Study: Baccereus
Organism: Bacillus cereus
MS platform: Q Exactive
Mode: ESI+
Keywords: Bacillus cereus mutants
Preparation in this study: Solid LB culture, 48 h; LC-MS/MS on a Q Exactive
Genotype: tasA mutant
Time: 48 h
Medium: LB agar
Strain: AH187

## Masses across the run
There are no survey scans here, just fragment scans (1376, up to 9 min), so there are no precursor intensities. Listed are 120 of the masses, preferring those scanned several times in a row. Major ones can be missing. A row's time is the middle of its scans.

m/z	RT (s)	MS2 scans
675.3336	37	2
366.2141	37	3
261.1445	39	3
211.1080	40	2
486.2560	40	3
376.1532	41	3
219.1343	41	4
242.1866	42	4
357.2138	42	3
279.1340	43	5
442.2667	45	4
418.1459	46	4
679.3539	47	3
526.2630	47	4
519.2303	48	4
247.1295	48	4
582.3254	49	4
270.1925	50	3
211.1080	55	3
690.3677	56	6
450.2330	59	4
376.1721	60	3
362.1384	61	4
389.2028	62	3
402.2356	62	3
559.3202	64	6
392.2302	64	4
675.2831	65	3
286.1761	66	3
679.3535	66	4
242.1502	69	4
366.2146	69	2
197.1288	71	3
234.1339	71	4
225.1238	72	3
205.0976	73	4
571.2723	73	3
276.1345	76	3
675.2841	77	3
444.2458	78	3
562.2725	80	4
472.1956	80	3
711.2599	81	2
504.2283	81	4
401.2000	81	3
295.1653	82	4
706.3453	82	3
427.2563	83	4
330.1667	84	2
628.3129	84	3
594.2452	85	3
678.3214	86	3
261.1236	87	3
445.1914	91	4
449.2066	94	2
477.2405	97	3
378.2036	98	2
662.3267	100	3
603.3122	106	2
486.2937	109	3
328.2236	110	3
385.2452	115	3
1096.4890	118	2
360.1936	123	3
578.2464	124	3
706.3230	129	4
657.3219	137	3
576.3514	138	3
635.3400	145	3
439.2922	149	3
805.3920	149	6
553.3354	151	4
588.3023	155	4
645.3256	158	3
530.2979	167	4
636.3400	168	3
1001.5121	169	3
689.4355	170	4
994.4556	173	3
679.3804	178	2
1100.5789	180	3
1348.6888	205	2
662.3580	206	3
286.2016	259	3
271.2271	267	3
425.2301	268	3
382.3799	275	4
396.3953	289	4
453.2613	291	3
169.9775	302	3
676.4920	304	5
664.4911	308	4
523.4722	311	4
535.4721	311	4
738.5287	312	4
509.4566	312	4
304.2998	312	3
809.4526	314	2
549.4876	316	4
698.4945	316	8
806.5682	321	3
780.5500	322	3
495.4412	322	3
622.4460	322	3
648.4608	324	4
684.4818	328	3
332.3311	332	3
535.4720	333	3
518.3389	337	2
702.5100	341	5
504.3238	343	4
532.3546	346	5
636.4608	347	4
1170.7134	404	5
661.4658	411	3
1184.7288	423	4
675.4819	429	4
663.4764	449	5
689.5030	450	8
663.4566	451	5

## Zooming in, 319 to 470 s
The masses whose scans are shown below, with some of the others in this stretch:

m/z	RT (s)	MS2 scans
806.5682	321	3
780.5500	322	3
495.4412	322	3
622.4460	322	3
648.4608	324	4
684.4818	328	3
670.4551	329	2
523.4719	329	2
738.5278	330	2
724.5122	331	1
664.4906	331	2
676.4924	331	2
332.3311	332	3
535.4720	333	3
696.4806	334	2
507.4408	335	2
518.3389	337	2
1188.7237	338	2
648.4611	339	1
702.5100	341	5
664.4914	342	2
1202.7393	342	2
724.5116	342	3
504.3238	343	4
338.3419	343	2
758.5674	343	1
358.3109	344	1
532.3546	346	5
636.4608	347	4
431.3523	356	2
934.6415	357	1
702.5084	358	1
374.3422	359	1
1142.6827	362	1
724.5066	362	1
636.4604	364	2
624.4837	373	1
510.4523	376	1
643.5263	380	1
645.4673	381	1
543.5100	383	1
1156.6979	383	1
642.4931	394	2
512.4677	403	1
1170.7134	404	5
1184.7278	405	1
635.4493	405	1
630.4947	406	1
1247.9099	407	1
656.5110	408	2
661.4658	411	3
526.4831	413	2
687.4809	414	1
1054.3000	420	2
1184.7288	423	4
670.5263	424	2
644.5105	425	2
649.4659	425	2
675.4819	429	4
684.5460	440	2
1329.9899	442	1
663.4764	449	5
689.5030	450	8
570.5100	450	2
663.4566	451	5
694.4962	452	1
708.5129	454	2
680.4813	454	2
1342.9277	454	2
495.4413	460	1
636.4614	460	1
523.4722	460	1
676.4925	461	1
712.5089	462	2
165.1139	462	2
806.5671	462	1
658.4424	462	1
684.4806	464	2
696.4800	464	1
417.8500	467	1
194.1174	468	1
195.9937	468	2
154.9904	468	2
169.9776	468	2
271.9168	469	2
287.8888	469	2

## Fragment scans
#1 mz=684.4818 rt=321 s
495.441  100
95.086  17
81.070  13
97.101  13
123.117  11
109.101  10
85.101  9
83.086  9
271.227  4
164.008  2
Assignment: [M+NH4]+ of PG 28:0, C34H67O10P (rule-based lipid annotation).
Annotated peaks: 495.441 C31H59O4+ | 271.227 C16H31O3+ | 123.117 C9H15+ | 109.101 C8H13+ | 97.101 C7H13+ | 95.086 C7H11+ | 85.101 C6H13+ | 83.086 C6H11+ | 81.070 C6H9+

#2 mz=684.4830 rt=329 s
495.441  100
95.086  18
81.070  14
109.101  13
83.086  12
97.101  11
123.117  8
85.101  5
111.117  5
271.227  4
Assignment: [M+NH4]+ of PG 28:0, C34H67O10P (rule-based lipid annotation).
Annotated peaks: 495.441 C31H59O4+ | 123.117 C9H15+ | 111.117 C8H15+ | 109.101 C8H13+ | 97.101 C7H13+ | 95.086 C7H11+ | 85.101 C6H13+ | 83.086 C6H11+ | 81.070 C6H9+

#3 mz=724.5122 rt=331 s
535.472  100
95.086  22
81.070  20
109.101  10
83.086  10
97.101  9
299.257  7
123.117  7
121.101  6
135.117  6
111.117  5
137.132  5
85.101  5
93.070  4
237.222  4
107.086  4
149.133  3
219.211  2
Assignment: Lipid: PG 31:1 (C37H71O10P, [M+NH4]+).
Annotated peaks: 535.472 C34H63O4+ | 299.257 C18H35O3+ | 237.222 C16H29O+ | 137.132 C10H17+ | 135.117 C10H15+ | 123.117 C9H15+ | 121.101 C9H13+ | 111.117 C8H15+ | 109.101 C8H13+ | 97.101 C7H13+ | 95.086 C7H11+ | 93.070 C7H9+ | 85.101 C6H13+ | 83.086 C6H11+ | 81.070 C6H9+

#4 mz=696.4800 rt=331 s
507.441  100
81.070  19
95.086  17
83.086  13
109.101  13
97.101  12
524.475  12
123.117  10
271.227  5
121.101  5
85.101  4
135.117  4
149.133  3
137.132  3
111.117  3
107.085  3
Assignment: Likely formula C35H67O10P ([M+NH4]+, ion C35H71NO10P+). (p = 0.99). Likely class: Glycerophospholipids.
Annotated peaks: 507.441 C32H59O4+ | 271.227 C16H31O3+ | 135.117 C10H15+ | 123.117 C9H15+ | 121.101 C9H13+ | 109.101 C8H13+ | 97.101 C7H13+ | 95.086 C7H11+ | 85.101 C6H13+ | 83.086 C6H11+ | 81.070 C6H9+

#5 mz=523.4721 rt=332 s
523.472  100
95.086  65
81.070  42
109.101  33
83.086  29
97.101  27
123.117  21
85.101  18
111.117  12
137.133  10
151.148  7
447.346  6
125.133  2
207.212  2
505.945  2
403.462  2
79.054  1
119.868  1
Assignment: Ion formula probably C33H63O4+. (p = 0.66).
Annotated peaks: 523.472 C33H63O4+ precursor | 151.148 C11H19+ | 137.133 C10H17+ | 123.117 C9H15+ | 111.117 C8H15+ | 109.101 C8H13+ | 97.101 C7H13+ | 95.086 C7H11+ | 85.101 C6H13+ | 83.086 C6H11+ | 81.070 C6H9+

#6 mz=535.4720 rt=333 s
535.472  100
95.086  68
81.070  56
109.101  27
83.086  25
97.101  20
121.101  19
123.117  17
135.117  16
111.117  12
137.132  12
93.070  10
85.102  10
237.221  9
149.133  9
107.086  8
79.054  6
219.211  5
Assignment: Ion formula C34H63O4+; adduct and structure open. (p = 0.99). Likely class: Glycerolipids.
Annotated peaks: 535.472 C34H63O4+ precursor | 237.221 C16H29O+ | 219.211 C16H27+ | 149.133 C11H17+ | 137.132 C10H17+ | 135.117 C10H15+ | 123.117 C9H15+ | 121.101 C9H13+ | 111.117 C8H15+ | 109.101 C8H13+ | 107.086 C8H11+ | 97.101 C7H13+ | 95.086 C7H11+ | 93.070 C7H9+ | 85.102 C6H13+ | 83.086 C6H11+ | 81.070 C6H9+ | 79.054 C6H7+

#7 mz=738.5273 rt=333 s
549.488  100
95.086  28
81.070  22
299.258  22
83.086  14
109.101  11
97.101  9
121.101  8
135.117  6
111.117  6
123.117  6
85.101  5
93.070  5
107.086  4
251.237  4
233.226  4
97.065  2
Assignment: PG 32:1, C38H73O10P, [M+NH4]+; phosphatidylglycerol (or its isomer BMP) by its class-specific fragments.
Annotated peaks: 549.488 C35H65O4+ | 299.258 C18H35O3+ | 135.117 C10H15+ | 123.117 C9H15+ | 121.101 C9H13+ | 111.117 C8H15+ | 109.101 C8H13+ | 107.086 C8H11+ | 97.101 C7H13+ | 95.086 C7H11+ | 93.070 C7H9+ | 85.101 C6H13+ | 83.086 C6H11+ | 81.070 C6H9+

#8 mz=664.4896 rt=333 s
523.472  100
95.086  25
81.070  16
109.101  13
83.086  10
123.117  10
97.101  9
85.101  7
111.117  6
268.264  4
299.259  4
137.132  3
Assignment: [M+H]+ of PE 30:0, C35H70NO8P (rule-based lipid annotation). Only the total of carbons and double bonds is known.
Annotated peaks: 523.472 C33H63O4+ | 123.117 C9H15+ | 111.117 C8H15+ | 109.101 C8H13+ | 97.101 C7H13+ | 95.086 C7H11+ | 85.101 C6H13+ | 83.086 C6H11+ | 81.070 C6H9+

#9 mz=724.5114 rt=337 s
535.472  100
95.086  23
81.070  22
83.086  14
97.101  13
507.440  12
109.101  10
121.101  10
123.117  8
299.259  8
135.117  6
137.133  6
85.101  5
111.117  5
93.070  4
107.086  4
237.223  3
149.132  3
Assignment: [M+NH4]+ of PG 31:1, C37H71O10P (rule-based lipid annotation). Sum composition; the individual chains are not resolved.
Annotated peaks: 535.472 C34H63O4+ | 507.440 C32H59O4+ | 299.259 C18H35O3+ | 137.133 C10H17+ | 135.117 C10H15+ | 123.117 C9H15+ | 121.101 C9H13+ | 111.117 C8H15+ | 109.101 C8H13+ | 97.101 C7H13+ | 95.086 C7H11+ | 93.070 C7H9+ | 85.101 C6H13+ | 83.086 C6H11+ | 81.070 C6H9+

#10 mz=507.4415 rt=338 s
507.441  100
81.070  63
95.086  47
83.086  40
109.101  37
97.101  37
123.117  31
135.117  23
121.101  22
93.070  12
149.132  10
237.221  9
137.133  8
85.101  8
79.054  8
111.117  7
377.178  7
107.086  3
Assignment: Ion formula C32H59O4+; adduct and structure open. (p = 0.93). Likely class: Glycerolipids.
Annotated peaks: 507.441 C32H59O4+ precursor | 237.221 C16H29O+ | 149.132 C11H17+ | 137.133 C10H17+ | 135.117 C10H15+ | 123.117 C9H15+ | 121.101 C9H13+ | 111.117 C8H15+ | 109.101 C8H13+ | 107.086 C8H11+ | 97.101 C7H13+ | 95.086 C7H11+ | 93.070 C7H9+ | 85.101 C6H13+ | 83.086 C6H11+ | 81.070 C6H9+ | 79.054 C6H7+

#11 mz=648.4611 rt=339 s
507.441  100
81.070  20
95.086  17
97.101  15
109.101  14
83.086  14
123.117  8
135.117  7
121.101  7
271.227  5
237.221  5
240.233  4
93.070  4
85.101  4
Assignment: [M+H]+ of PE 29:1, C34H66NO8P (rule-based lipid annotation). Sum composition; the individual chains are not resolved.
Annotated peaks: 507.441 C32H59O4+ | 271.227 C16H31O3+ | 240.233 C15H30NO+ | 237.221 C16H29O+ | 135.117 C10H15+ | 123.117 C9H15+ | 121.101 C9H13+ | 109.101 C8H13+ | 97.101 C7H13+ | 95.086 C7H11+ | 93.070 C7H9+ | 83.086 C6H11+ | 81.070 C6H9+

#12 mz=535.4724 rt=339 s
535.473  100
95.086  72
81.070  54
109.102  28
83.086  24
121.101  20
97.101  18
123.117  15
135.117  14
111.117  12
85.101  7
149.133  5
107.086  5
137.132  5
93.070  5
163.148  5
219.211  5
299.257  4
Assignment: Ion formula C34H63O4+; adduct and structure open. (p = 0.99). Likely class: Glycerolipids.
Annotated peaks: 535.473 C34H63O4+ precursor | 299.257 C18H35O3+ | 219.211 C16H27+ | 163.148 C12H19+ | 149.133 C11H17+ | 137.132 C10H17+ | 135.117 C10H15+ | 123.117 C9H15+ | 121.101 C9H13+ | 111.117 C8H15+ | 109.102 C8H13+ | 107.086 C8H11+ | 97.101 C7H13+ | 95.086 C7H11+ | 93.070 C7H9+ | 85.101 C6H13+ | 83.086 C6H11+ | 81.070 C6H9+

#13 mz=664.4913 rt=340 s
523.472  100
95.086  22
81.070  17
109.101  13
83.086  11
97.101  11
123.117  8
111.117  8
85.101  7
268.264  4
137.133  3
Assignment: Lipid: PE 30:0 (C35H70NO8P, [M+H]+). Only the total of carbons and double bonds is known.
Annotated peaks: 523.472 C33H63O4+ | 123.117 C9H15+ | 111.117 C8H15+ | 109.101 C8H13+ | 97.101 C7H13+ | 95.086 C7H11+ | 85.101 C6H13+ | 83.086 C6H11+ | 81.070 C6H9+

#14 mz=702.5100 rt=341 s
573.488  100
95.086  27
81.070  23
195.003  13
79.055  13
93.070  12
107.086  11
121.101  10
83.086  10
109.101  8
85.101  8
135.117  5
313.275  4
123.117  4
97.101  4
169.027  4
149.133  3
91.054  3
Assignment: Ion formula C38H73NO8P+; adduct and structure open. (p = 0.99). Likely class: Glycerophospholipids.
Annotated peaks: 573.488 C37H65O4+ | 313.275 C19H37O3+ | 135.117 C10H15+ | 123.117 C9H15+ | 121.101 C9H13+ | 109.101 C8H13+ | 107.086 C8H11+ | 95.086 C7H11+ | 93.070 C7H9+ | 85.101 C6H13+ | 83.086 C6H11+ | 81.070 C6H9+ | 79.055 C6H7+

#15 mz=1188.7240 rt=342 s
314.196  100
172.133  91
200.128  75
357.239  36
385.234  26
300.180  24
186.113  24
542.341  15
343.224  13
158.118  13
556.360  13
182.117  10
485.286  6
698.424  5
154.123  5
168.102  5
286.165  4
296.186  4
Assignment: Ion formula C57H102N7O19+; adduct and structure open. (p = 0.97). Likely class: Peptidomimetics.
Possible structures for C57H98N6O19 [M+NH4]+ (probability): CC(C)CC(OC(=O)C(NC(=O)C(O)C(C)C)C(C)C)C(=O)NC(C)C(=O)OC(C(=O)NC(C(=O)OC(CC(C)C)C(=O)NC(C)C(=O)OC(C(=O)NC(C(=O)OC(CC(C)C)C(=O)NC(C)C(=O)O)C(C)C)C(C)C)C(C)C)C(C)C 0.24 | CC(C)CC(O)C(=O)NC(C)C(=O)OC(C(=O)NC(C(=O)OC(CC(C)C)C(=O)NC(C)C(=O)OC(C(=O)NC(C(=O)OC(CC(C)C)C(=O)NC(C)C(=O)OC(C(=O)NC(C(=O)O)C(C)C)C(C)C)C(C)C)C(C)C)C(C)C)C(C)C 0.14 | none of these 0.62
Annotated peaks: 698.424 C35H60N3O11+ | 314.196 C16H28NO5+ | 300.180 C15H26NO5+ | 286.165 C14H24NO5+ | 200.128 C10H18NO3+ | 186.113 C9H16NO3+ | 182.117 C10H16NO2+ | 172.133 C9H18NO2+ | 168.102 C9H14NO2+ | 158.118 C8H16NO2+ | 154.123 C9H16NO+

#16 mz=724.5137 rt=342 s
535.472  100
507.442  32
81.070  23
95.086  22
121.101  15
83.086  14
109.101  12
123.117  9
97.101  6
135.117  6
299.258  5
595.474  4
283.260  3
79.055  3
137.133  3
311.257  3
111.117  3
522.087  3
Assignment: [M+NH4]+ of PG 31:1, C37H71O10P (rule-based lipid annotation).
Annotated peaks: 535.472 C34H63O4+ | 507.442 C32H59O4+ | 299.258 C18H35O3+ | 135.117 C10H15+ | 123.117 C9H15+ | 121.101 C9H13+ | 109.101 C8H13+ | 97.101 C7H13+ | 95.086 C7H11+ | 83.086 C6H11+ | 81.070 C6H9+

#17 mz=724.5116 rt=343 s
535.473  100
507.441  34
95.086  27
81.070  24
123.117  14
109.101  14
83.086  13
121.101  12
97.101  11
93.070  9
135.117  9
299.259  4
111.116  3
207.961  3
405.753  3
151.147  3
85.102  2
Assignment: Fragments are those of a phosphatidylglycerol (or its isomer BMP). Mass fits PG 31:1, C37H71O10P, as [M+NH4]+.
Annotated peaks: 535.473 C34H63O4+ | 507.441 C32H59O4+ | 135.117 C10H15+ | 123.117 C9H15+ | 121.101 C9H13+ | 109.101 C8H13+ | 97.101 C7H13+ | 95.086 C7H11+ | 93.070 C7H9+ | 83.086 C6H11+ | 81.070 C6H9+

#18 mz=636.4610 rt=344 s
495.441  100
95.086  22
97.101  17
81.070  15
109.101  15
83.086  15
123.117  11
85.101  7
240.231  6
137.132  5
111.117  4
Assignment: [M+H]+ of PE 28:0, C33H66NO8P (rule-based lipid annotation).
Annotated peaks: 495.441 C31H59O4+ | 137.132 C10H17+ | 123.117 C9H15+ | 111.117 C8H15+ | 109.101 C8H13+ | 97.101 C7H13+ | 95.086 C7H11+ | 85.101 C6H13+ | 83.086 C6H11+ | 81.070 C6H9+

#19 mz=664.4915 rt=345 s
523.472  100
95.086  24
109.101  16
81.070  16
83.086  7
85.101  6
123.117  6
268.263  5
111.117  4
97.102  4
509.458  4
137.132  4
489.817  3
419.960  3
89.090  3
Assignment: Lipid: PE 30:0 (C35H70NO8P, [M+H]+).
Annotated peaks: 523.472 C33H63O4+ | 268.263 C17H34NO+ | 123.117 C9H15+ | 111.117 C8H15+ | 109.101 C8H13+ | 95.086 C7H11+ | 85.101 C6H13+ | 83.086 C6H11+ | 81.070 C6H9+

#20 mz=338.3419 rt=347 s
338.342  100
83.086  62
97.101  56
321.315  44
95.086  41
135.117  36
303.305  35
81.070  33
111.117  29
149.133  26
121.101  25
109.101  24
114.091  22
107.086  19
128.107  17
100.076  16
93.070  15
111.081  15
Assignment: Ion formula C22H44NO+; adduct and structure open. (p = 1.00). Likely class: Fatty Acyls.
Annotated peaks: 338.342 C22H44NO+ precursor | 321.315 C22H41O+ (NH3 lost) | 303.305 C22H39+ (H2O + NH3 lost) | 149.133 C11H17+ | 135.117 C10H15+ | 128.107 C7H14NO+ | 121.101 C9H13+ | 114.091 C6H12NO+ | 111.117 C8H15+ | 111.081 C7H11O+ | 109.101 C8H13+ | 107.086 C8H11+ | 100.076 C5H10NO+ | 97.101 C7H13+ | 95.086 C7H11+ | 93.070 C7H9+ | 83.086 C6H11+ | 81.070 C6H9+

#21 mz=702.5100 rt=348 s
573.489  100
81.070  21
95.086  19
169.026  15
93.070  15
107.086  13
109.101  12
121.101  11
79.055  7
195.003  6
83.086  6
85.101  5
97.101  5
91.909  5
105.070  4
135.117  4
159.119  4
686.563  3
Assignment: Ion formula C38H73NO8P+; adduct and structure open. (p = 0.99). Likely class: Glycerophospholipids.
Annotated peaks: 573.489 C37H65O4+ | 169.026 C4H10O5P+ | 135.117 C10H15+ | 121.101 C9H13+ | 109.101 C8H13+ | 107.086 C8H11+ | 105.070 C8H9+ | 97.101 C7H13+ | 95.086 C7H11+ | 93.070 C7H9+ | 85.101 C6H13+ | 83.086 C6H11+ | 81.070 C6H9+ | 79.055 C6H7+

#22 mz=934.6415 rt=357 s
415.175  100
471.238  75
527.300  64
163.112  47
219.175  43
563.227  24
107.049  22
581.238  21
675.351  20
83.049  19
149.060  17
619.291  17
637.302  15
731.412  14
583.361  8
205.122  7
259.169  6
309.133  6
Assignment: Likely CC(C)(C)c1cc(CCC(=O)OCC(CO)(COC(=O)CCc2cc(C(C)(C)C)c(O)c(C(C)(C)C)c2)COC(=O)CCc2cc(C(C)(C)C)c(O)c(C(C)(C)C)c2)cc(C(C)(C)C)c1O (C56H84O10, [M+NH4]+). (p = 0.74).
Possible structures for C56H84O10 [M+NH4]+ (probability): CC(C)(C)c1cc(CCC(=O)OCC(CO)(COC(=O)CCc2cc(C(C)(C)C)c(O)c(C(C)(C)C)c2)COC(=O)CCc2cc(C(C)(C)C)c(O)c(C(C)(C)C)c2)cc(C(C)(C)C)c1O 0.74 | none of these 0.26
Annotated peaks: 637.302 C36H45O10+ | 583.361 C35H51O7+ | 581.238 C32H37O10+ | 527.300 C31H43O7+ | 471.238 C27H35O7+ | 415.175 C23H27O7+ | 309.133 C16H21O6+ | 259.169 C17H23O2+ | 219.175 C15H23O+ (piece *Cc1cc(C(C)(C)C)c(O)c(C(C)(C)C)c1) | 205.122 C13H17O2+ | 163.112 C11H15O+ | 149.060 C9H9O2+ | 107.049 C7H7O+ hydroxybenzyl | 83.049 C5H7O+

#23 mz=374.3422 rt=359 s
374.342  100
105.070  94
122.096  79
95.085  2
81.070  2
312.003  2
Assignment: Likely formula C25H43NO ([M+H]+, ion C25H44NO+). (p = 0.98). Likely class: Fatty Acyls.
Annotated peaks: 374.342 C25H44NO+ precursor | 122.096 C8H12N+ | 105.070 C8H9+

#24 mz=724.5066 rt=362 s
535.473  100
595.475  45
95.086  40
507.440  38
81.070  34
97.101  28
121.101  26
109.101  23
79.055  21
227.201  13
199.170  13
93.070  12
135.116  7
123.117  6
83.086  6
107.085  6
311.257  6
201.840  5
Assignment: Low-mass fragments fit 123.117 C9H15+, 121.101 C9H13+, 109.101 C8H13+, 97.101 C7H13+, 95.086 C7H11+, 93.070 C7H9+, 83.086 C6H11+, 81.070 C6H9+, 79.055 C6H7+. Formula: undetermined. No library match.

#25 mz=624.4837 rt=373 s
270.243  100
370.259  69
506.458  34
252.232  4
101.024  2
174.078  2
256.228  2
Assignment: Ion formula probably C36H66NO7+. (p = 0.78).
Annotated peaks: 506.458 C32H60NO3+ | 370.259 C20H36NO5+ | 270.243 C16H32NO2+ | 252.232 C16H30NO+

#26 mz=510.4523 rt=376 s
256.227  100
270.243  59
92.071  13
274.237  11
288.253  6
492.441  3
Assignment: Ion formula probably C31H60NO4+. (p = 0.83).
Annotated peaks: 288.253 C16H34NO3+ | 274.237 C15H32NO3+ | 270.243 C16H32NO2+ | 256.227 C15H30NO2+ | 92.071 C3H10NO2+

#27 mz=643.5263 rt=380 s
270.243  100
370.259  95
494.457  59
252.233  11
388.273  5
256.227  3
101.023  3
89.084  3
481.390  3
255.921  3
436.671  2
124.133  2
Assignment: Likely formula C36H67NO7 ([M+NH4]+, ion C36H71N2O7+). (p = 0.95). Likely class: Fatty Acyls.
Possible structures for C36H67NO7 [M+NH4]+ (probability): CCCCCCCCCCCCCCCC(=O)OCC(COC(=O)CCC(=O)O)NC(=O)CCCCCCCCCCCC (in silico) 0.13 | none of these 0.87
Annotated peaks: 494.457 C31H60NO3+ | 370.259 C20H36NO5+ | 270.243 C16H32NO2+ | 252.233 C16H30NO+

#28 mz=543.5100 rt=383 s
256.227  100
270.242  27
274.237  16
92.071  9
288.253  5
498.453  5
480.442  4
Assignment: Ion formula probably C32H67N2O4+. (p = 0.84).
Annotated peaks: 498.453 C30H60NO4+ (C2H7N lost) | 288.253 C16H34NO3+ | 274.237 C15H32NO3+ | 270.242 C16H32NO2+ | 256.227 C15H30NO2+ | 92.071 C3H10NO2+

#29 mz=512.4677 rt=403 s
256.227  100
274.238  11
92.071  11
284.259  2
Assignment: Ion formula C31H62NO4+; adduct and structure open. (p = 0.99).
Annotated peaks: 274.238 C15H32NO3+ | 256.227 C15H30NO2+ | 92.071 C3H10NO2+

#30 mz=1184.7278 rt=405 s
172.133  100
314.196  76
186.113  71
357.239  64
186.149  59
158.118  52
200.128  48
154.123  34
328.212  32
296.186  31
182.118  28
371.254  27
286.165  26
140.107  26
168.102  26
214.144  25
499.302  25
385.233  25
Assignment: Likely formula C58H98N6O18 ([M+NH4]+, ion C58H102N7O18+). (p = 0.97). Likely class: Peptidomimetics.
Possible structures for C58H98N6O18 [M+NH4]+ (probability): CC(C)CC1NC(=O)C(C(C)C)OC(=O)C(C)NC(=O)C(CC(C)C)OC(=O)C(C(C)C)NC(=O)C(C(C)C)OC(=O)C(C)NC(=O)C(CC(C)C)OC(=O)C(C(C)C)NC(=O)C(C(C)C)OC(=O)C(C)NC(=O)C(CC(C)C)OC1=O 0.12 | CC(C)CC1OC(=O)C(C)NC(=O)C(CC(C)C)OC(=O)C(C(C)C)NC(=O)C(C(C)C)OC(=O)C(C)NC(=O)C(CC(C)C)OC(=O)C(C(C)C)NC(=O)C(C(C)C)OC(=O)C(C)NC(=O)C(CC(C)C)OC(=O)C(C(C)C)NC1=O 0.09 | Homocereulide, CCC(C)C1OC(=O)C(C)NC(=O)C(CC(C)C)OC(=O)C(C(C)C)NC(=O)C(C(C)C)OC(=O)C(C)NC(=O)C(CC(C)C)OC(=O)C(C(C)C)NC(=O)C(C(C)C)OC(=O)C(C)NC(=O)C(CC(C)C)OC(=O)C(C(C)C)NC1=O 0.04 | none of these 0.75
Annotated peaks: 385.233 C19H33N2O6+ | 371.254 C19H35N2O5+ | 328.212 C17H30NO5+ | 314.196 C16H28NO5+ | 296.186 C16H26NO4+ | 286.165 C14H24NO5+ | 214.144 C11H20NO3+ | 200.128 C10H18NO3+ | 186.149 C10H20NO2+ | 186.113 C9H16NO3+ | 182.118 C10H16NO2+ | 172.133 C9H18NO2+ | 168.102 C9H14NO2+ | 158.118 C8H16NO2+ | 154.123 C9H16NO+ | 140.107 C8H14NO+

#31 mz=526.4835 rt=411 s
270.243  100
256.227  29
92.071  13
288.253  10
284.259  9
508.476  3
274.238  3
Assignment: Ion formula C32H64NO4+; adduct and structure open. (p = 1.00).
Annotated peaks: 288.253 C16H34NO3+ | 284.259 C17H34NO2+ | 270.243 C16H32NO2+ | 256.227 C15H30NO2+ | 92.071 C3H10NO2+

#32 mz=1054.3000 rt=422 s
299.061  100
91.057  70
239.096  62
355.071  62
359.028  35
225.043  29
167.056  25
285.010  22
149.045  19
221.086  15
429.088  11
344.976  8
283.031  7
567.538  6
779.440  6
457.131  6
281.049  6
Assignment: Likely siloxane background ion. (p = 0.95)

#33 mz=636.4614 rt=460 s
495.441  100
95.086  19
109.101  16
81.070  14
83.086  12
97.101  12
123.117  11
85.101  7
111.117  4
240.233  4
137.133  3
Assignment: Lipid: PE 28:0 (C33H66NO8P, [M+H]+). Sum composition; the individual chains are not resolved.
Annotated peaks: 495.441 C31H59O4+ | 123.117 C9H15+ | 111.117 C8H15+ | 109.101 C8H13+ | 97.101 C7H13+ | 95.086 C7H11+ | 85.101 C6H13+ | 83.086 C6H11+ | 81.070 C6H9+

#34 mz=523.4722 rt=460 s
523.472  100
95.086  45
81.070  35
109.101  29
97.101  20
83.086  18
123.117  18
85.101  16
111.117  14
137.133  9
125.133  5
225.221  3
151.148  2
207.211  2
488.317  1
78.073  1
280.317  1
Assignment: Ion formula probably C33H63O4+. (p = 0.66).
Annotated peaks: 523.472 C33H63O4+ precursor | 225.221 C15H29O+ | 207.211 C15H27+ | 151.148 C11H19+ | 137.133 C10H17+ | 125.133 C9H17+ | 123.117 C9H15+ | 111.117 C8H15+ | 109.101 C8H13+ | 97.101 C7H13+ | 95.086 C7H11+ | 85.101 C6H13+ | 83.086 C6H11+ | 81.070 C6H9+

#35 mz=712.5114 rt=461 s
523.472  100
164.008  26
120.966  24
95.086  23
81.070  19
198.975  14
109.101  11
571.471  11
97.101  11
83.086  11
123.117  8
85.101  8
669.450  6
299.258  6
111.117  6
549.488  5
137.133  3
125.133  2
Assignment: Lipid: PG 30:0 (C36H71O10P, [M+NH4]+).
Annotated peaks: 549.488 C35H65O4+ | 523.472 C33H63O4+ | 299.258 C18H35O3+ | 123.117 C9H15+ | 111.117 C8H15+ | 109.101 C8H13+ | 97.101 C7H13+ | 95.086 C7H11+ | 85.101 C6H13+ | 83.086 C6H11+ | 81.070 C6H9+

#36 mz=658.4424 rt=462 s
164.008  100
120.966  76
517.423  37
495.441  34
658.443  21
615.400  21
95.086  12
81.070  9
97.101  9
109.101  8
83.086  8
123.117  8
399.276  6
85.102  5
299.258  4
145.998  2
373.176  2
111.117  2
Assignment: Comes out with scan 33, and the two masses fit one molecule, C33H66NO8P, as [M+H]+ there and [M+Na]+ here. So this ion is probably C33H66NNaO8P+.
Annotated peaks: 658.443 C33H66NNaO8P+ precursor | 615.400 C31H61NaO8P+ (C2H5N lost) | 517.423 C31H58NaO4+ | 299.258 C18H35O3+ | 164.008 C2H8NNaO4P+ | 123.117 C9H15+ | 109.101 C8H13+ | 97.101 C7H13+ | 95.086 C7H11+ | 85.102 C6H13+ | 83.086 C6H11+ | 81.070 C6H9+

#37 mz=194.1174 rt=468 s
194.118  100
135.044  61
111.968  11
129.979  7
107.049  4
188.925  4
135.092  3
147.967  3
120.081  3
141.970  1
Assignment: Ion formula C11H16NO2+; adduct and structure open. (p = 1.00).
Possible structures for C11H16NO2 [M]+ (probability): (4-carboxyphenyl)methyl-trimethylazanium, C[N+](C)(C)Cc1ccc(C(=O)O)cc1 0.37 | none of these 0.63
Annotated peaks: 194.118 C11H16NO2+ precursor | 135.044 C8H7O2+ (C3H9N lost) | 120.081 C8H10N+ (C3H6O2 lost) | 107.049 C7H7O+ (C4H9NO lost)

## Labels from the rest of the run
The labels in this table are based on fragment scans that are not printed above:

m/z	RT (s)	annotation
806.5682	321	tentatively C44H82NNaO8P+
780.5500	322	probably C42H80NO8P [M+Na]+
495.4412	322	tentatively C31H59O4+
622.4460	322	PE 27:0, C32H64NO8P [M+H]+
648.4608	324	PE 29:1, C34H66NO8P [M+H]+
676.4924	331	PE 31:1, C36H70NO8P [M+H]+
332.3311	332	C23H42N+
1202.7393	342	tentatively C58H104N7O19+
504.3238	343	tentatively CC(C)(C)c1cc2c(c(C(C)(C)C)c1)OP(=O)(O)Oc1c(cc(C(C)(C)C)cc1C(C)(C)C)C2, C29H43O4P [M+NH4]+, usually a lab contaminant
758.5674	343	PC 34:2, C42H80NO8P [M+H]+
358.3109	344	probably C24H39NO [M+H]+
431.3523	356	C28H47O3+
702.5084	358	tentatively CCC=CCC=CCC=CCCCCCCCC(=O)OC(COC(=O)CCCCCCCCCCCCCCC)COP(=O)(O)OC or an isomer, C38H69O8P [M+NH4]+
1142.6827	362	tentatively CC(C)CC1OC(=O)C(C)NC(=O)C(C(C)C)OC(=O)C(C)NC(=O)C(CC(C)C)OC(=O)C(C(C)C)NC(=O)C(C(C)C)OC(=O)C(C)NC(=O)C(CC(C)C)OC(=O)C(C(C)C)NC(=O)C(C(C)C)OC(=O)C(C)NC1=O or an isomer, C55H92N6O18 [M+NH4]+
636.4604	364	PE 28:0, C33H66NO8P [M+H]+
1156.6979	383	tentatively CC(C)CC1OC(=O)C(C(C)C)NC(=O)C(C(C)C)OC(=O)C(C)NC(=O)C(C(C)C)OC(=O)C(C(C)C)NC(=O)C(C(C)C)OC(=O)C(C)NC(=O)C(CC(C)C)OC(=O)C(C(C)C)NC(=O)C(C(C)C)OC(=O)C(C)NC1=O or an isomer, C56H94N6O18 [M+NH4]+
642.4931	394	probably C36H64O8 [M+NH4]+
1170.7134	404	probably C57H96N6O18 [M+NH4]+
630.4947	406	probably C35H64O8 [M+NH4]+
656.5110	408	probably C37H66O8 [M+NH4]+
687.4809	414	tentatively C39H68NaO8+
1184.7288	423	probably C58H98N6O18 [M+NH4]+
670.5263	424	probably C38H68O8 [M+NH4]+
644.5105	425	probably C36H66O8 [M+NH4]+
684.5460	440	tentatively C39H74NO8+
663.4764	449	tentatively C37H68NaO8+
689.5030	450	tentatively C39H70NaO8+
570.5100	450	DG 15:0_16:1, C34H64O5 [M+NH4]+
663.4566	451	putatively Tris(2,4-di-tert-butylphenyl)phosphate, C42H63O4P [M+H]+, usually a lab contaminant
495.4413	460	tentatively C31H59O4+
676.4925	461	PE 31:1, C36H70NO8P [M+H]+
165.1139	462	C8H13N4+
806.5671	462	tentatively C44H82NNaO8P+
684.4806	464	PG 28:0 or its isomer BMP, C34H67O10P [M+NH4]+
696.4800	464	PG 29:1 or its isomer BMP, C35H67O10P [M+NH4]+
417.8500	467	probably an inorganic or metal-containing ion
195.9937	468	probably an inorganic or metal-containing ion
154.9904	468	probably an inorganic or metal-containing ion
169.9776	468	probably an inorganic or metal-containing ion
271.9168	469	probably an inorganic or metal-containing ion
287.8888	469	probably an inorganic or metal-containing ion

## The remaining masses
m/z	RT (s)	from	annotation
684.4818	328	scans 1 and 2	PG 28:0 or its isomer BMP, C34H67O10P [M+NH4]+
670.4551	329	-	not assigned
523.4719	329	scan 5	tentatively C33H63O4+
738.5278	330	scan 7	PG 32:1 or its isomer BMP, C38H73O10P [M+NH4]+
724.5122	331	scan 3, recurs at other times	PG 31:1 or its isomer BMP, C37H71O10P [M+NH4]+ (perhaps background, or a peak's tail)
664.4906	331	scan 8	PE 30:0, C35H70NO8P [M+H]+
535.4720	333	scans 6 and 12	C34H63O4+
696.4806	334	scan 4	probably C35H67O10P [M+NH4]+
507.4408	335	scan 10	C32H59O4+
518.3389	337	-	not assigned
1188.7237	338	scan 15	C57H102N7O19+
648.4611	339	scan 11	PE 29:1, C34H66NO8P [M+H]+
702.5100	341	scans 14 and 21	C38H73NO8P+
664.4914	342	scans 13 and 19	PE 30:0, C35H70NO8P [M+H]+
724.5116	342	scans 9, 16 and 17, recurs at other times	PG 31:1 or its isomer BMP, C37H71O10P [M+NH4]+ (perhaps background, or a peak's tail)
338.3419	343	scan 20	C22H44NO+
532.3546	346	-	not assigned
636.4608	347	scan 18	PE 28:0, C33H66NO8P [M+H]+
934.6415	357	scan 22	likely CC(C)(C)c1cc(CCC(=O)OCC(CO)(COC(=O)CCc2cc(C(C)(C)C)c(O)c(C(C)(C)C)c2)COC(=O)CCc2cc(C(C)(C)C)c(O)c(C(C)(C)C)c2)cc(C(C)(C)C)c1O, C56H84O10 [M+NH4]+, usually a lab contaminant
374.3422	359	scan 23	probably C25H43NO [M+H]+
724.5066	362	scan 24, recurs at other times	not assigned (perhaps background, or a peak's tail)
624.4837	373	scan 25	tentatively C36H66NO7+
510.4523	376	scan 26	tentatively C31H60NO4+
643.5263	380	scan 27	probably C36H67NO7 [M+NH4]+
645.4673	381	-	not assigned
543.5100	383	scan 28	tentatively C32H67N2O4+
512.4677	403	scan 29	C31H62NO4+
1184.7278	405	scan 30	probably C58H98N6O18 [M+NH4]+
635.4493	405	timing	probably [M+Na]+ of the molecule that gives 630.4947 (C35H64O8)
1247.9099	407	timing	probably [2M+Na]+ of the molecule that gives 630.4947 (C35H64O8)
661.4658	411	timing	probably [M+Na]+ of the molecule that gives 656.5110 (C37H66O8)
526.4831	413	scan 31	C32H64NO4+
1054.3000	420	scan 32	probably a siloxane background ion
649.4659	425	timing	probably [M+Na]+ of the molecule that gives 644.5105 (C36H66O8)
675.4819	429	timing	probably [M+Na]+ of the molecule that gives 670.5263 (C38H68O8)
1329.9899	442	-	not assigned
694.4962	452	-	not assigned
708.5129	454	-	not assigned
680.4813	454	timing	probably [M+NH4]+ of the molecule that gives 663.4566 (putatively Tris(2,4-di-tert-butylphenyl)phosphate), usually a lab contaminant
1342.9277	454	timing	probably [2M+NH4]+ of the molecule that gives 663.4566 (putatively Tris(2,4-di-tert-butylphenyl)phosphate), usually a lab contaminant
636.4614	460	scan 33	PE 28:0, C33H66NO8P [M+H]+
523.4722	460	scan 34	tentatively C33H63O4+
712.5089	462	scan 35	PG 30:0 or its isomer BMP, C36H71O10P [M+NH4]+
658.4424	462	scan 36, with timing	probably [M+Na]+ of the molecule that gives 636.4614 (PE 28:0)
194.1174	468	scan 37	C11H16NO2+

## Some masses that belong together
- At 406 s, 3 masses probably come from one molecule, C35H64O8: 630.4947 [M+NH4]+, 635.4493 [M+Na]+ and 1247.9099 [2M+Na]+.
- At 408 s, 2 masses probably come from one molecule, C37H66O8: 656.5110 [M+NH4]+ and 661.4658 [M+Na]+.
- At 424 s, 2 masses probably come from one molecule, C38H68O8: 670.5263 [M+NH4]+ and 675.4819 [M+Na]+.
- At 425 s, 2 masses probably come from one molecule, C36H66O8: 644.5105 [M+NH4]+ and 649.4659 [M+Na]+.
- At 451 s, 3 masses probably come from one molecule, putatively Tris(2,4-di-tert-butylphenyl)phosphate (C42H63O4P), usually a lab contaminant: 663.4566 [M+H]+, 680.4813 [M+NH4]+ and 1342.9277 [2M+NH4]+.
- At 460 s, 2 masses probably come from one molecule, PE 28:0 (C33H66NO8P): 636.4614 [M+H]+ and 658.4424 [M+Na]+.